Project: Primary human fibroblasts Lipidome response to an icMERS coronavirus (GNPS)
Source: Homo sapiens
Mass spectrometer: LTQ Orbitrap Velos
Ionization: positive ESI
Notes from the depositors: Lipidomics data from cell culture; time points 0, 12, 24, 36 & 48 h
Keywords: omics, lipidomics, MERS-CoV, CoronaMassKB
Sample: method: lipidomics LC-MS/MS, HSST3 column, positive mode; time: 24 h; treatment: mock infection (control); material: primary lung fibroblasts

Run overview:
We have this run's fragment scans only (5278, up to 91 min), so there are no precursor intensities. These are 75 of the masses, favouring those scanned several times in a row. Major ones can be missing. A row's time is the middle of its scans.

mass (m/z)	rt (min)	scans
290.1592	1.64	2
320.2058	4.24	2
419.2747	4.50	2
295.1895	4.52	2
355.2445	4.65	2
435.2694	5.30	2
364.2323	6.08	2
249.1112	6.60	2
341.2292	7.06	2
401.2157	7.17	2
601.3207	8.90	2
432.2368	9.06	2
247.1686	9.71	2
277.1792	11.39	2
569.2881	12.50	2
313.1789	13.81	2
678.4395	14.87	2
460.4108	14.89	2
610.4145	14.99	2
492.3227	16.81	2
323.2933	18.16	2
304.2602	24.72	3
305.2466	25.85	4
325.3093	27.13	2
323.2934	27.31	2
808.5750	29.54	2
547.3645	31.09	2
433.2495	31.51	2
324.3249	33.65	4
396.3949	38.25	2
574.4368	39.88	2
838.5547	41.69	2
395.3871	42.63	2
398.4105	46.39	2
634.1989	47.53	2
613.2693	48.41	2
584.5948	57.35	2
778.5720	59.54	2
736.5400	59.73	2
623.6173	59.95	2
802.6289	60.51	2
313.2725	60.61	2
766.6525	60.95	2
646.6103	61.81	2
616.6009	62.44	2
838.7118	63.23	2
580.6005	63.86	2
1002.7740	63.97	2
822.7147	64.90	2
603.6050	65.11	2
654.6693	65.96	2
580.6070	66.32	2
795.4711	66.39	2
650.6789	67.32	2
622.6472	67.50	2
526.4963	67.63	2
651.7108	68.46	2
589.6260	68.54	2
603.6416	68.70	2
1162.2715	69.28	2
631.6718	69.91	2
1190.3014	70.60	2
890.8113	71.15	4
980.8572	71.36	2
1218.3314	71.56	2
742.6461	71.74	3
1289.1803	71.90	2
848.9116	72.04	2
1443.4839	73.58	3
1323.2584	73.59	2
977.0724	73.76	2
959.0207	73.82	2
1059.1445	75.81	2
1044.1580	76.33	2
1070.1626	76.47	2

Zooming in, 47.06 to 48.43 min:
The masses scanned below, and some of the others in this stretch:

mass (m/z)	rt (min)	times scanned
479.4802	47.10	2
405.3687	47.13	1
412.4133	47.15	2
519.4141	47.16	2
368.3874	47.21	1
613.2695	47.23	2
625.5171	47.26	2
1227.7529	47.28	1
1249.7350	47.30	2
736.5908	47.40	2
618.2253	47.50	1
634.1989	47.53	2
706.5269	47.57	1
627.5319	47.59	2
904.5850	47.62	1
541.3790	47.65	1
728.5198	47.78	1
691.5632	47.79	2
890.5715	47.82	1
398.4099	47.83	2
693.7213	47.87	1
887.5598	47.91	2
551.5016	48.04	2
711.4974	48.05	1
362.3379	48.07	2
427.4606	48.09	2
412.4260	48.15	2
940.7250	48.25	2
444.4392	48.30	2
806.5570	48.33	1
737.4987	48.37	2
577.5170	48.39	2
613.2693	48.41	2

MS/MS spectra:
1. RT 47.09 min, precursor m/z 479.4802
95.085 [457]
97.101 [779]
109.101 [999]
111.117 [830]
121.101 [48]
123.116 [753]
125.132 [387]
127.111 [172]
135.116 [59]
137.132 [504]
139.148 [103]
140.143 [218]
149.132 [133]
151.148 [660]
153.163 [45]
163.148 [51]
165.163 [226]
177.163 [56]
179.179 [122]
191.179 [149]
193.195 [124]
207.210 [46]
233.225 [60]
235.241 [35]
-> Tentative composition C32H63O2+. This scan alone may not settle the call. Confidence 0.83.
Peak formulas, by exact mass:
  95.085 C7H11+
  97.101 C7H13+
  109.101 C8H13+
  111.117 C8H15+
  121.101 C9H13+
  123.116 C9H15+
  125.132 C9H17+
  127.111 C8H15O+
  135.116 C10H15+
  137.132 C10H17+
  139.148 C10H19+
  149.132 C11H17+
  151.148 C11H19+
  153.163 C11H21+
  163.148 C12H19+
  165.163 C12H21+
  177.163 C13H21+
  179.179 C13H23+
  191.179 C14H23+
  193.195 C14H25+
  207.210 C15H27+
  233.225 C17H29+

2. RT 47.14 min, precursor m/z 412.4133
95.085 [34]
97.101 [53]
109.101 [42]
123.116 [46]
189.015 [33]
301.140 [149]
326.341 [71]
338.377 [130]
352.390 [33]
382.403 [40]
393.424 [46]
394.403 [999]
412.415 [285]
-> C26H54NO2+; most likely C26H53NO2 as [M+H]+. No structure assigned. This scan alone may not settle the call. Confidence 0.77.
Peak formulas, by exact mass:
  97.101 C7H13+
  109.101 C8H13+
  123.116 C9H15+
  326.341 C21H44NO+ (C5H10O lost)
  338.377 C23H48N+ (C3H6O2 lost)
  382.403 C25H52NO+ (CH2O lost)
  394.403 C26H52NO+ (H2O lost)
  412.415 C26H54NO2+ (precursor)

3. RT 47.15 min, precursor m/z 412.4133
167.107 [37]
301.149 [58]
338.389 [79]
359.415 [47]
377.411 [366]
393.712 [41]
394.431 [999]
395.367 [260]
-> The ion is C26H54NO2+. This scan alone may not settle the call. Much of the strong signal is not assigned to this ion.

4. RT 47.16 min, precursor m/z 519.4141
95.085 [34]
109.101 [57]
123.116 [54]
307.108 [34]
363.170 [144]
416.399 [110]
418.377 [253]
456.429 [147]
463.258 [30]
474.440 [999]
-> Low-mass fragments fit 123.116 C9H15+, 109.101 C8H13+.

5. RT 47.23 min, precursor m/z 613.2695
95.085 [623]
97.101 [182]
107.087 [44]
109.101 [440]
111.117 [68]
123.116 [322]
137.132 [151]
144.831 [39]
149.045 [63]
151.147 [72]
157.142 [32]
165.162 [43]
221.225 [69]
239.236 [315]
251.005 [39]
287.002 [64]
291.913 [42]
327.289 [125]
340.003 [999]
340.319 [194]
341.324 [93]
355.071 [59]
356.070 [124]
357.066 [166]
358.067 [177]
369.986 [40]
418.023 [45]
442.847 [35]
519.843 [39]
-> Low-mass fragments fit 151.147 C11H19+, 137.132 C10H17+, 123.116 C9H15+, 111.117 C8H15+, 109.101 C8H13+, 97.101 C7H13+, 95.085 C7H11+.

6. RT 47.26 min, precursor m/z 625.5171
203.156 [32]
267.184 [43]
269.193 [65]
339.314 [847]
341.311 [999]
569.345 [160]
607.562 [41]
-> The ion is C41H69O4+. This scan alone may not settle the call. Much of the strong signal is not assigned to this ion.

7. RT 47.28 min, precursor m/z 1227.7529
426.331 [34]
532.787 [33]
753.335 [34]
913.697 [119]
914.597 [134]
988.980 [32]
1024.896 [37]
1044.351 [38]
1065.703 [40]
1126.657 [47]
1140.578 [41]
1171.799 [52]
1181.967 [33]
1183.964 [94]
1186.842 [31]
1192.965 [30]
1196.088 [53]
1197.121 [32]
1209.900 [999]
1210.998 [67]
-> Tentative composition C60H111N2O23+. Another ion of the same compound would help confirm this. Much of the strong signal is not assigned to this ion.

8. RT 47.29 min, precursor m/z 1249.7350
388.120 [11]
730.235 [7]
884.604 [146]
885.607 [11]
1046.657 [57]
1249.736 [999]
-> Tentatively CCCCCCCCCCCCCC=CC(O)C(COC1OC(CO)C(OC2OC(CO)C(OC3OC(CO)C(O)C(O)C3NC(C)=O)C(OC3OC(CO)C(O)C(O)C3O)C2O)C(O)C1O)NC(=O)CCCCCCCCCCCCCCC or a related isomer (C60H110N2O23, [M+Na]+). Confidence 0.52. Class: Sphingolipids.
Peak formulas, by exact mass:
  388.120 C14H23NNaO10+
  1046.657 C52H97NNaO18+
  1249.736 C60H110N2NaO23+ (precursor)

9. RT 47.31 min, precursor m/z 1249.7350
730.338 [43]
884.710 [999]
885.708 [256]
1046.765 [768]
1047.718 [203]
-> Tentatively CCCCCCCCCCCCCC=CC(O)C(COC1OC(CO)C(OC2OC(CO)C(OC3OC(CO)C(O)C(O)C3NC(C)=O)C(OC3OC(CO)C(O)C(O)C3O)C2O)C(O)C1O)NC(=O)CCCCCCCCCCCCCCC or a related isomer (C60H110N2O23, [M+Na]+). Confidence 0.52. Class: Sphingolipids. This scan alone may not settle the call.

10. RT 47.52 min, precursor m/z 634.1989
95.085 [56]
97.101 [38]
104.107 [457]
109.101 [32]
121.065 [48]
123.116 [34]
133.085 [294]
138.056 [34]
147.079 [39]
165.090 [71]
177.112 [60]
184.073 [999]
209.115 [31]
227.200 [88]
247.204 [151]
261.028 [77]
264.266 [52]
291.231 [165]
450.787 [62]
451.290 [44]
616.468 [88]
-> Low-mass fragments fit 104.107 C5H14NO+, 95.085 C7H11+. Commonly read as 104.107 (choline), though other structures fit. Tentative formulas, best first: C30H33N3NaO11+ 0.08.

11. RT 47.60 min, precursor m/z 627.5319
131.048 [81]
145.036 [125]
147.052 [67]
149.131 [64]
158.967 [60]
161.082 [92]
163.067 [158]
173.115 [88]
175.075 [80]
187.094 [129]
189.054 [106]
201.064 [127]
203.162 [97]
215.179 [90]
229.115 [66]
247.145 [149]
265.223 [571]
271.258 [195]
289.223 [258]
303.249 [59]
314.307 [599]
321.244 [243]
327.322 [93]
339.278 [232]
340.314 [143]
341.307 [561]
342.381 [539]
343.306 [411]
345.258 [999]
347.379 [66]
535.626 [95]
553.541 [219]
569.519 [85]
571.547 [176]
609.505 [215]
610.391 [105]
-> The ion is C41H71O4+. This scan alone may not settle the call. Much of the strong signal is not assigned to this ion.

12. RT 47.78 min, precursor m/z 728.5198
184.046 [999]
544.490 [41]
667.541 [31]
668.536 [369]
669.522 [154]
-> Tentative composition C40H75NO8P+. This scan alone may not settle the call.

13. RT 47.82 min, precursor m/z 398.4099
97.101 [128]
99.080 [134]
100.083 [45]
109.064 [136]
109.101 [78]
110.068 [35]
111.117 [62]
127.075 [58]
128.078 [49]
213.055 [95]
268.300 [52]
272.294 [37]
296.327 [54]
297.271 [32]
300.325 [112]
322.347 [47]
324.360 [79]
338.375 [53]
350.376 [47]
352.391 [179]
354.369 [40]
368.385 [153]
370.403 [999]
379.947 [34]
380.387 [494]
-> Low-mass fragments fit 111.117 C8H15+, 109.101 C8H13+, 99.080 C6H11O+, 97.101 C7H13+.

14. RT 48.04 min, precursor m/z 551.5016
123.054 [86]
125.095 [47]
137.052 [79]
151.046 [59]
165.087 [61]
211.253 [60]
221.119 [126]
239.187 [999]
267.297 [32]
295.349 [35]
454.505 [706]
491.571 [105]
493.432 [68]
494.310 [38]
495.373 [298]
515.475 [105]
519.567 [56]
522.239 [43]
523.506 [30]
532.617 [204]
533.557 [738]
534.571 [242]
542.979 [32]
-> The ion is C35H67O4+. This scan alone may not settle the call.

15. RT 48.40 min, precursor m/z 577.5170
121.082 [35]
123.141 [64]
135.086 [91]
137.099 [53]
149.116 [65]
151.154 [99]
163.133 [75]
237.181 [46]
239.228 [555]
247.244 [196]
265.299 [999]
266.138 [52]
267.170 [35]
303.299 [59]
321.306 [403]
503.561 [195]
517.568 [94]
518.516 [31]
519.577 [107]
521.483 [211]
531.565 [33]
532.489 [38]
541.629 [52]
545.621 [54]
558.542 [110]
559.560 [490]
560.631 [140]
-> The ion is C37H69O4+. This scan alone may not settle the call. Much of the strong signal is not assigned to this ion.

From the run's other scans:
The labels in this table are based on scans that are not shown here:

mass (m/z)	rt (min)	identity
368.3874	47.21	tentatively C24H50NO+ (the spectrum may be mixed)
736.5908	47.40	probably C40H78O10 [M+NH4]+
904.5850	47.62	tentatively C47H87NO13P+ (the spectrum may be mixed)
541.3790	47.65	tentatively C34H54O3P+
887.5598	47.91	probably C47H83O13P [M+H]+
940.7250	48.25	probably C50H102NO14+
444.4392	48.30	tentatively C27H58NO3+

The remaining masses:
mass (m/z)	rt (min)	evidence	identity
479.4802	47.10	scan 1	tentatively C32H63O2+
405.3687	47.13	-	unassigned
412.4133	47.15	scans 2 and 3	probably C26H53NO2 [M+H]+
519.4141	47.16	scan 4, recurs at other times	unassigned (perhaps background, or a peak's tail)
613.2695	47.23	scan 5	unassigned
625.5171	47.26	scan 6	probably C41H69O4+ (the spectrum may be mixed)
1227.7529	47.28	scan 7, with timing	probably [M+H]+ of the molecule that gives 1249.7350 (C60H110N2O23)
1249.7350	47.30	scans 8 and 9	tentatively CCCCCCCCCCCCCC=CC(O)C(COC1OC(CO)C(OC2OC(CO)C(OC3OC(CO)C(O)C(O)C3NC(C)=O)C(OC3OC(CO)C(O)C(O)C3O)C2O)C(O)C1O)NC(=O)CCCCCCCCCCCCCCC or an isomer, C60H110N2O23 [M+Na]+
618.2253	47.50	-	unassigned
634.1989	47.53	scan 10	unassigned
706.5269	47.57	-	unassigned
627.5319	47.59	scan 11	probably C41H71O4+ (the spectrum may be mixed)
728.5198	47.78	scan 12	tentatively C40H75NO8P+
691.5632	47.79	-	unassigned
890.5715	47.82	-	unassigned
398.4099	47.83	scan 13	unassigned
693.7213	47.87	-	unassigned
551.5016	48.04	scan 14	probably C35H67O4+
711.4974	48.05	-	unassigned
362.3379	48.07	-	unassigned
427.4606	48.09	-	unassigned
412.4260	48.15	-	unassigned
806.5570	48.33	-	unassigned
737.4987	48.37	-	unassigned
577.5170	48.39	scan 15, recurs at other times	probably C37H69O4+ (the spectrum may be mixed) (perhaps background, or a peak's tail)
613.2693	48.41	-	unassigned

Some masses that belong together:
- At 47.30 min, 2 masses probably come from one molecule, tentatively CCCCCCCCCCCCCC=CC(O)C(COC1OC(CO)C(OC2OC(CO)C(OC3OC(CO)C(O)C(O)C3NC(C)=O)C(OC3OC(CO)C(O)C(O)C3O)C2O)C(O)C1O)NC(=O)CCCCCCCCCCCCCCC or an isomer (C60H110N2O23): 1249.7350 [M+Na]+ and 1227.7529 [M+H]+.